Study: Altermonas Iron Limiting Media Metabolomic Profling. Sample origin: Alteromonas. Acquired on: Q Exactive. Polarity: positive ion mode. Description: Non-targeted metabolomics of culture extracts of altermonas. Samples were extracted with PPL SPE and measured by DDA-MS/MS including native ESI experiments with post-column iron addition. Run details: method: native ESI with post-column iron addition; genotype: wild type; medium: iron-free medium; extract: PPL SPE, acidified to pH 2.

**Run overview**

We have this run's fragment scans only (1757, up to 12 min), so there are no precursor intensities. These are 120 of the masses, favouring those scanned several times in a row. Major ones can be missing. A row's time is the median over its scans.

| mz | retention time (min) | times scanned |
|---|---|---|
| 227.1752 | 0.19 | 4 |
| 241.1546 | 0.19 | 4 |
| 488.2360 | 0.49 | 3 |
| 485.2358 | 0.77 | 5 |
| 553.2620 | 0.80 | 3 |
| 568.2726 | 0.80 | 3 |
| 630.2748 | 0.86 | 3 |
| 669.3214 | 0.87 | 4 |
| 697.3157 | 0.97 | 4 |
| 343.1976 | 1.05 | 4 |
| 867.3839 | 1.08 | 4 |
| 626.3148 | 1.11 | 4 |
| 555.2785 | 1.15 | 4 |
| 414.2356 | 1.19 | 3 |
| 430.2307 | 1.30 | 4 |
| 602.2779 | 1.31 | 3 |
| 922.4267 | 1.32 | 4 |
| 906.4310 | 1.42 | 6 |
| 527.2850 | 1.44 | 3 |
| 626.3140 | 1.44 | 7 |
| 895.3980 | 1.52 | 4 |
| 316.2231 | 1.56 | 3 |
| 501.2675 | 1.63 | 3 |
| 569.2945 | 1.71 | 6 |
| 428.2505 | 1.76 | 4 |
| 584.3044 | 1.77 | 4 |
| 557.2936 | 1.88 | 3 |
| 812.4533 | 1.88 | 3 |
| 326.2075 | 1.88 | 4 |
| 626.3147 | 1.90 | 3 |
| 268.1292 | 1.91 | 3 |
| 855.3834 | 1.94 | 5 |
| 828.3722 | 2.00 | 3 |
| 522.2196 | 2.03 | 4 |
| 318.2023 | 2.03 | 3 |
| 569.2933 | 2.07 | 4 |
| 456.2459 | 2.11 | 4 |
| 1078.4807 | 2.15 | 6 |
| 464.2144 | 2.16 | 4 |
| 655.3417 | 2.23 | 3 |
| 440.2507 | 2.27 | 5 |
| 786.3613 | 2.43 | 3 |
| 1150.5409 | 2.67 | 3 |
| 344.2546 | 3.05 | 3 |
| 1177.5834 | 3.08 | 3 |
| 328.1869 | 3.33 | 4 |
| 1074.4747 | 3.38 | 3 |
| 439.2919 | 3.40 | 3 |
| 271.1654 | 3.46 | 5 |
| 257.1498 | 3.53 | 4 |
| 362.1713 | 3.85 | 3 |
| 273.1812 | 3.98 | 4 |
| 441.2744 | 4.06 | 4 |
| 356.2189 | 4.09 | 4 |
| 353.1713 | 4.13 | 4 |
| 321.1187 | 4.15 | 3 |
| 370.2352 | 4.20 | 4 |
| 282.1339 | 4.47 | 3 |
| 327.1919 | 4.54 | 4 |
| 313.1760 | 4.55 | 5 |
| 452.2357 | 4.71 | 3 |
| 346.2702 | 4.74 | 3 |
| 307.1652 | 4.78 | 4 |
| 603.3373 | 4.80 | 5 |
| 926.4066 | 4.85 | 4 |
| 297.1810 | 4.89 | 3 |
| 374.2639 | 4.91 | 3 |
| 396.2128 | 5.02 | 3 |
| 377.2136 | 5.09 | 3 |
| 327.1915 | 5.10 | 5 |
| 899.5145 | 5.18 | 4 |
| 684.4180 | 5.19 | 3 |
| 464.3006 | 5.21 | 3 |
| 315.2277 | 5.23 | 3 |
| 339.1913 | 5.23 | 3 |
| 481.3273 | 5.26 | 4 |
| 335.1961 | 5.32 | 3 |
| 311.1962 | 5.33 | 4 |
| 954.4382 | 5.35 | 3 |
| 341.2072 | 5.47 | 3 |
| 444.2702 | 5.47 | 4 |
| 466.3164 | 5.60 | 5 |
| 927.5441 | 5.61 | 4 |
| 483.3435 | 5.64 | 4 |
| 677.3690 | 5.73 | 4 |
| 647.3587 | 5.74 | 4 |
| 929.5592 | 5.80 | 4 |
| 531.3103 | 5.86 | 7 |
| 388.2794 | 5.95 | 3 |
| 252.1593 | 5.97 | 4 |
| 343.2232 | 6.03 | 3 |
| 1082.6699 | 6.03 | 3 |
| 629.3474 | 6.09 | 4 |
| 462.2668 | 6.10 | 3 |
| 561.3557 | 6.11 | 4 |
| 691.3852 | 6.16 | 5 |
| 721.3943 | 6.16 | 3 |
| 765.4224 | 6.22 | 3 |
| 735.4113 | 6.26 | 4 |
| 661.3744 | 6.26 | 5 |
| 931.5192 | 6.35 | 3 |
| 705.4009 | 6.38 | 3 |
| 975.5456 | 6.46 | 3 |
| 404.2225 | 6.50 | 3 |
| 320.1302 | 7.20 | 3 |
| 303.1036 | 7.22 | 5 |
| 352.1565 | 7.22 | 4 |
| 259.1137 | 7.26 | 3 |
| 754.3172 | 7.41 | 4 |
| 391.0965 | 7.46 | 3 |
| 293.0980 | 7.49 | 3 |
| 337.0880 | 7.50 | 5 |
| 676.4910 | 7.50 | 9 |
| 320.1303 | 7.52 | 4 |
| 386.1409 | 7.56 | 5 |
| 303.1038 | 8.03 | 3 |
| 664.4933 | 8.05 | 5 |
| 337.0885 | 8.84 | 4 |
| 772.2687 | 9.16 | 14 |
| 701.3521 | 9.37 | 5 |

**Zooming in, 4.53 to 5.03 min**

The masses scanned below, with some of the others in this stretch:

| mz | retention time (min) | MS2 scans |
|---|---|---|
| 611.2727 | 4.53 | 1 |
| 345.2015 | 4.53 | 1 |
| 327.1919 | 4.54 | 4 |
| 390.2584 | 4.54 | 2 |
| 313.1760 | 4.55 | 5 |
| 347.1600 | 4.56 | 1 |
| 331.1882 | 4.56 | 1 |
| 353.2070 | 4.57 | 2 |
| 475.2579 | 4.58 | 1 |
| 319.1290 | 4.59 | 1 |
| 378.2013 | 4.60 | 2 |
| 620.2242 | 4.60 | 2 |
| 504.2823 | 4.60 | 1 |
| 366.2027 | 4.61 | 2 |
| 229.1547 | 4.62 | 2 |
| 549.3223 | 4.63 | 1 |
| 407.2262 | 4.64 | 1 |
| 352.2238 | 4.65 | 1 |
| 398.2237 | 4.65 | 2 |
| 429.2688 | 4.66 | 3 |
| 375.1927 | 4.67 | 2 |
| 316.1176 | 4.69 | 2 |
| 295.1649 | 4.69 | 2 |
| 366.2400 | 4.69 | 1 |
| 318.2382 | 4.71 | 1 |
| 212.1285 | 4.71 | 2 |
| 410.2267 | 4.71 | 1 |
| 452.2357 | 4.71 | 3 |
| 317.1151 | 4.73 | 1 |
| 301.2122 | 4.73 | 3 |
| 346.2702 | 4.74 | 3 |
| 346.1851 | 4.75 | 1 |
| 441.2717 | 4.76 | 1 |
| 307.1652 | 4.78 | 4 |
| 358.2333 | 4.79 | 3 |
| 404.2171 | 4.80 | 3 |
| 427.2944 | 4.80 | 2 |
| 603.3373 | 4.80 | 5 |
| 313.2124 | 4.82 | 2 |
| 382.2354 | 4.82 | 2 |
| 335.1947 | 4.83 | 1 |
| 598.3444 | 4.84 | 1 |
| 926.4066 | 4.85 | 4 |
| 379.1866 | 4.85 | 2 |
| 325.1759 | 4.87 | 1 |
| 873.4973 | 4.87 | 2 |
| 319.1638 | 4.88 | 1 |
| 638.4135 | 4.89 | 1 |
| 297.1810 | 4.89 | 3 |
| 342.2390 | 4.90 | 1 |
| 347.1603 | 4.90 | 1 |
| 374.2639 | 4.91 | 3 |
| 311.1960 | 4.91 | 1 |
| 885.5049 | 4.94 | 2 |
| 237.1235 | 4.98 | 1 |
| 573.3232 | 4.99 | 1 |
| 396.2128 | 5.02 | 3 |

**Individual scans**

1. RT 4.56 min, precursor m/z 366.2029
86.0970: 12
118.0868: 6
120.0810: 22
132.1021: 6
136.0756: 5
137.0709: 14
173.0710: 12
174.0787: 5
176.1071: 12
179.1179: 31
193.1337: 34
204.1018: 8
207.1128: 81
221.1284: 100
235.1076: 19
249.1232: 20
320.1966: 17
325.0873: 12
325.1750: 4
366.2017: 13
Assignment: Tentative composition C18H28N3O5+.

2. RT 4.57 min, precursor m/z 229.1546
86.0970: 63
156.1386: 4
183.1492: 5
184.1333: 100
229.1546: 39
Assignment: Composition C11H21N2O3+; not identified further. Likely class: Carboxylic acids and derivatives.

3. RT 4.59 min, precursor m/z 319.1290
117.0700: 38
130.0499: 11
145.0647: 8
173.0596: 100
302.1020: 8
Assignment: Tentative composition C16H19N2O5+. Another ion of the same compound would help confirm this.

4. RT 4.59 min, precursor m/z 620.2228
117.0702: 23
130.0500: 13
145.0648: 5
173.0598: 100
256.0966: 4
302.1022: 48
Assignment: By mass alone: 130.0500 C5H8NO3+, 117.0702 C9H9+.

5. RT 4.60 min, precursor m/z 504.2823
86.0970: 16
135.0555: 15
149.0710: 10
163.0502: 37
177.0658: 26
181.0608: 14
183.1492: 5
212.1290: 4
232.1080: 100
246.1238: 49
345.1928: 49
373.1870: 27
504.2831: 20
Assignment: By mass alone: 86.0970 C5H12N+.

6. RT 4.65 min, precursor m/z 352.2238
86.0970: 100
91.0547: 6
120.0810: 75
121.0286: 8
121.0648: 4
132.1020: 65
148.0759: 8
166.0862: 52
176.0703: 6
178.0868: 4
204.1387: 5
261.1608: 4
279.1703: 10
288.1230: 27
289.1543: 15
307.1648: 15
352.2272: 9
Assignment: Losses from the precursor: C2H7N to 307.1648. By mass alone: 132.1020 C6H14NO2+, 120.0810 C8H10N+, 91.0547 C7H7+, 86.0970 C5H12N+. Formula candidates: C18H30N3O4+ 0.89. Top candidate: [M+H]+ of C18H29N3O4.

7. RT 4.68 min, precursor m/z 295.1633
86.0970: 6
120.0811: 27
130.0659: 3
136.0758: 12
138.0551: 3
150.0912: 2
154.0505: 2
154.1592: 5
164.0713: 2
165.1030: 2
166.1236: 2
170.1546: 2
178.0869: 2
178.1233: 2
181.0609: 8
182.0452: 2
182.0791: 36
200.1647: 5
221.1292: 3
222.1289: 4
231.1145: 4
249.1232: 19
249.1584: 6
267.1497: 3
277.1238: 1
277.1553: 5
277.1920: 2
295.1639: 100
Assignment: Losses from the precursor: CH2O2 to 249.1584. C13H24N2NaO4+; most likely C13H24N2O4 as [M+Na]+. No structure assigned. Likely class: Carboxylic acids and derivatives. This scan alone may not settle the call.

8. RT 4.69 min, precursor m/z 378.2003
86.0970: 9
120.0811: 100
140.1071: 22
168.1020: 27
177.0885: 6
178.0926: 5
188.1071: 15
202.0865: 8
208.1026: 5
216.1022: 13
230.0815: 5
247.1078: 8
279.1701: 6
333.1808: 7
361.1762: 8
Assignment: By mass alone: 140.1071 C8H14NO+, 120.0811 C8H10N+, 86.0970 C5H12N+.

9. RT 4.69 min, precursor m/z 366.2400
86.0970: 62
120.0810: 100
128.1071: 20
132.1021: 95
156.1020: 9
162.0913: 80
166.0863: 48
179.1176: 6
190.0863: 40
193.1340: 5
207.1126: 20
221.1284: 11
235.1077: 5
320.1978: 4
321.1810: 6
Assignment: By mass alone: 156.1020 C8H14NO2+, 132.1021 C6H14NO2+, 128.1071 C7H14NO+, 120.0810 C8H10N+, 86.0970 C5H12N+. Formula candidates: C17H37NO5P+ 0.17; C19H32N3O4+ 0.12.

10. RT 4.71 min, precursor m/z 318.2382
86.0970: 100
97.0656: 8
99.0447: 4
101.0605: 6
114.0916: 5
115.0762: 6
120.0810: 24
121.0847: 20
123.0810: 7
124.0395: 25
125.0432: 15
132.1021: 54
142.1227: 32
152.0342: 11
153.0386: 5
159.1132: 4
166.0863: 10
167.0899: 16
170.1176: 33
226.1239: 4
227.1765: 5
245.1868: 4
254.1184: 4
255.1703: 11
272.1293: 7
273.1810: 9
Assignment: C15H32N3O4+; most likely C15H28N2O4 as [M+NH4]+. No structure assigned. Another ion of the same compound would help confirm this.

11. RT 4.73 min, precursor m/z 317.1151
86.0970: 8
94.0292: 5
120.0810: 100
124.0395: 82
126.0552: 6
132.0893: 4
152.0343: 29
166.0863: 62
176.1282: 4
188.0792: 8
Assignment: By mass alone: 126.0552 C6H8NO2+, 124.0395 C6H6NO2+, 120.0810 C8H10N+, 94.0292 C5H4NO+, 86.0970 C5H12N+. Formula candidates: C13H21N2O5S+ 0.20.

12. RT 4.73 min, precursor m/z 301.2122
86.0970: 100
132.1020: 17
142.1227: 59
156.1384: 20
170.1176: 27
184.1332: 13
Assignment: Comes out with scan 10, and the two masses fit one molecule, C15H28N2O4, as [M+NH4]+ there and [M+H]+ here. [M+H]+ of C15H28N2O4; a weak lead is CCCC(=O)NC(C(=O)NC(C(=O)O)C(C)C)C(C)CC or something close to it. Likely class: Carboxylic acids and derivatives.
Chance of each structure for C15H28N2O4 [M+H]+:
CCCC(=O)NC(C(=O)NC(C(=O)O)C(C)C)C(C)CC, p=19%
CCCC(=O)NC(C(=O)NC(C(=O)O)C(C)CC)C(C)C, p=4%
other, p=77%

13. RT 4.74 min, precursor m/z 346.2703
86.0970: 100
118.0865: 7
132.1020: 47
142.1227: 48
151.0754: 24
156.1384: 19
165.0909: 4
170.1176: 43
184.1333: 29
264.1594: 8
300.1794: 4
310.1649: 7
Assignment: Tentative composition C17H36N3O4+.

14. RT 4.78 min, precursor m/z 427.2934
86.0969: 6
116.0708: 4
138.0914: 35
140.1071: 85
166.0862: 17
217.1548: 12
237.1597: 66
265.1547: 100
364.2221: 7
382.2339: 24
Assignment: By mass alone: 140.1071 C8H14NO+, 86.0969 C5H12N+.

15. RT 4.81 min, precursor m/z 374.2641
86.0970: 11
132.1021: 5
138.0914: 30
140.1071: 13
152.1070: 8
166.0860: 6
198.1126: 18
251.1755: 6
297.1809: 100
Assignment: By mass alone: 140.1071 C8H14NO+, 138.0914 C8H12NO+, 132.1021 C6H14NO2+, 86.0970 C5H12N+. Formula candidates: C18H36N3O5+ 0.20.

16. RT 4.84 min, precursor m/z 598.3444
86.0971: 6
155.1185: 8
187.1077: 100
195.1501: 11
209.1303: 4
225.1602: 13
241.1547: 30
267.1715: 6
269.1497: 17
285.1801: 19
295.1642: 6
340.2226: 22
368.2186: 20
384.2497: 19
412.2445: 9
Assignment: By mass alone: 155.1185 C8H15N2O+, 86.0971 C5H12N+.

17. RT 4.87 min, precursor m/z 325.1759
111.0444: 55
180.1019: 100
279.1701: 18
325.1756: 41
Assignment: Composition C16H25N2O5+; not identified further. Likely class: Carboxylic acids and derivatives.

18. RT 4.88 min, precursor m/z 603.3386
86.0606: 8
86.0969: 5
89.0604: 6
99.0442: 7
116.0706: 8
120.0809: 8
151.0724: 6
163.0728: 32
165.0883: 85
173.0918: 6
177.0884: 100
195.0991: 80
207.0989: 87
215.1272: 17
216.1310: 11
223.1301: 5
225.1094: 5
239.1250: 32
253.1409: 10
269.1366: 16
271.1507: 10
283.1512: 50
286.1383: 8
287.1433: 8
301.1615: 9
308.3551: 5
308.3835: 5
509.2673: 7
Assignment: By mass alone: 120.0809 C8H10N+, 116.0706 C5H10NO2+, 99.0442 C5H7O2+, 89.0604 C4H9O2+, 86.0606 C4H8NO+.

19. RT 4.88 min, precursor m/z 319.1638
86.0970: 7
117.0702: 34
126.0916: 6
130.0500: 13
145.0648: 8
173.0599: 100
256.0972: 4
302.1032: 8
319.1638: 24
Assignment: Composition C15H24N2NaO4+; not identified further. Another ion of the same compound would help confirm this.

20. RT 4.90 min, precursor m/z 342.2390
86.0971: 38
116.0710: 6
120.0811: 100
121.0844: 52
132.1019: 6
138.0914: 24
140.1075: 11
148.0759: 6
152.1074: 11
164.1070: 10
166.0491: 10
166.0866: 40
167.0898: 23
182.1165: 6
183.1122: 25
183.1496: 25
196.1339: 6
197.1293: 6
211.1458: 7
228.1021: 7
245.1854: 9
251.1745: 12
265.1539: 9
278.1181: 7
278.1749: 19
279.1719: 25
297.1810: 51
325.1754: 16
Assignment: Losses from the precursor: C2H7N to 297.1810, C3H9NO2 to 251.1745. Tentative composition C17H32N3O4+.

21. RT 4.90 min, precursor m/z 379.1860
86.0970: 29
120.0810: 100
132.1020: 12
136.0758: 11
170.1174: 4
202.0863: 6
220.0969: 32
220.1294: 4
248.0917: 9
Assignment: C19H27N2O6+; most likely C19H26N2O6 as [M+H]+. No structure assigned. Likely class: Carboxylic acids and derivatives.

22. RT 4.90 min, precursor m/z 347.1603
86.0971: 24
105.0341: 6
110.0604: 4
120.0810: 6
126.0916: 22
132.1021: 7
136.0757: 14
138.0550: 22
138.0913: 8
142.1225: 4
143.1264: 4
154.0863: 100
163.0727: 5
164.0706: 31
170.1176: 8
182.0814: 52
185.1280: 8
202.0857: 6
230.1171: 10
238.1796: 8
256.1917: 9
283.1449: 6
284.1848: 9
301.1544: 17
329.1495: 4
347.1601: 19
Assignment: C18H23N2O5+; most likely C18H22N2O5 as [M+H]+. No structure assigned.

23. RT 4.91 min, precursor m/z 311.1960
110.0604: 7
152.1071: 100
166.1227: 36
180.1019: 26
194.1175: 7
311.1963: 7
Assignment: C16H27N2O4+; most likely C16H26N2O4 as [M+H]+. No structure assigned. Likely class: Carboxylic acids and derivatives.

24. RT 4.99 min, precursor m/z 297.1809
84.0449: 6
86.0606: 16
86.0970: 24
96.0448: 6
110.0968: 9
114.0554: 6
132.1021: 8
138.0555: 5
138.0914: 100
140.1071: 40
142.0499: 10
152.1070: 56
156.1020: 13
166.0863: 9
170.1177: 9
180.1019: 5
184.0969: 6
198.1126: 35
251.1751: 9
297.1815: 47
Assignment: Composition C15H25N2O4+; not identified further.

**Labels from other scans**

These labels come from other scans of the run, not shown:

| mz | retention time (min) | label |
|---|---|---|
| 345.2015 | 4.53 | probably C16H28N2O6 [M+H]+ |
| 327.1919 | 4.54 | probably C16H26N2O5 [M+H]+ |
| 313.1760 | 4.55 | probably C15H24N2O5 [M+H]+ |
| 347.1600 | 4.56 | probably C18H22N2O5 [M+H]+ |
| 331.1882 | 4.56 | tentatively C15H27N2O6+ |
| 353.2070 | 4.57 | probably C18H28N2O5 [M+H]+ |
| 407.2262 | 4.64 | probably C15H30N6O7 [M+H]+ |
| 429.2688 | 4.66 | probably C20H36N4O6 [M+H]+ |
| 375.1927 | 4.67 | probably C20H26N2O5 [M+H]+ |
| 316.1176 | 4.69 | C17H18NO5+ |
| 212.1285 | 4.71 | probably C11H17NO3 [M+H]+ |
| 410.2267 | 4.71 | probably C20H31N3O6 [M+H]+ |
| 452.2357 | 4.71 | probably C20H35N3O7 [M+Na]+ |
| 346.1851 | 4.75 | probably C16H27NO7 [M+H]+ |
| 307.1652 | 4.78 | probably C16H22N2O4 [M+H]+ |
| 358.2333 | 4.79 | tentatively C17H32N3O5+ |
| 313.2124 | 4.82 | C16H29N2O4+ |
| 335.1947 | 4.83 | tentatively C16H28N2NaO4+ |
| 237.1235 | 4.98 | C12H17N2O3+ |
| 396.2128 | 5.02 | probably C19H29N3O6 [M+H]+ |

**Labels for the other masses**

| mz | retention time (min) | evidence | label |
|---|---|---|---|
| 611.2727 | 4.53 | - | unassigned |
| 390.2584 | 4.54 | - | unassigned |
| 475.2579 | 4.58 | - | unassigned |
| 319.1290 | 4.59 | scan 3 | tentatively C16H19N2O5+ |
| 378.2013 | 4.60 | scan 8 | unassigned |
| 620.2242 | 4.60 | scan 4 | unassigned |
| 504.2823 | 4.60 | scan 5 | unassigned |
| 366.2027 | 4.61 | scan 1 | tentatively C18H28N3O5+ |
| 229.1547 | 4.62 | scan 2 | C11H21N2O3+ |
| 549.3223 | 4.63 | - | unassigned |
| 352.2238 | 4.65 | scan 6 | unassigned |
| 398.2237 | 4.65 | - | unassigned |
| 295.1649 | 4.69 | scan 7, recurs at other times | probably C13H24N2O4 [M+Na]+ (perhaps background, or a peak's tail) |
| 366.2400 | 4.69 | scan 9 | unassigned |
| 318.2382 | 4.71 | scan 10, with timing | probably [M+NH4]+ of the molecule that gives 301.2122 (tentatively CCCC(=O)NC(C(=O)NC(C(=O)O)C(C)C)C(C)CC or an isomer) |
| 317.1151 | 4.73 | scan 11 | unassigned |
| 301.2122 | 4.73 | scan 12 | tentatively CCCC(=O)NC(C(=O)NC(C(=O)O)C(C)C)C(C)CC or an isomer, C15H28N2O4 [M+H]+ |
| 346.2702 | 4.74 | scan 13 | tentatively C17H36N3O4+ |
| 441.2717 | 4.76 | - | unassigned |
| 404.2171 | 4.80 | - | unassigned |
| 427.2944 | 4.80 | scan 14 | unassigned |
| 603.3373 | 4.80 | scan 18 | unassigned |
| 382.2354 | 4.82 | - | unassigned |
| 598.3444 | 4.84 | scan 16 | unassigned |
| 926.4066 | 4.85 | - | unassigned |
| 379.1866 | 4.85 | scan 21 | probably C19H26N2O6 [M+H]+ |
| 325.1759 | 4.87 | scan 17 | C16H25N2O5+ |
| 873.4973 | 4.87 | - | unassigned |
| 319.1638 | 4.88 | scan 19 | probably C15H24N2NaO4+ |
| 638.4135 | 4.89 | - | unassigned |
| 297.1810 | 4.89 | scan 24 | C15H25N2O4+ |
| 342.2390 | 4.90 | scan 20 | tentatively C17H32N3O4+ |
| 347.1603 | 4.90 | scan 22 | probably C18H22N2O5 [M+H]+ |
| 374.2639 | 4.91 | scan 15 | unassigned |
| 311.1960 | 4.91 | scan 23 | probably C16H26N2O4 [M+H]+ |
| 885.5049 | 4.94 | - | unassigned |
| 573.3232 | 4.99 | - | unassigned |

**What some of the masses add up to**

- At 4.73 min, 2 masses probably come from one molecule, tentatively CCCC(=O)NC(C(=O)NC(C(=O)O)C(C)C)C(C)CC or an isomer (C15H28N2O4): 301.2122 [M+H]+ and 318.2382 [M+NH4]+.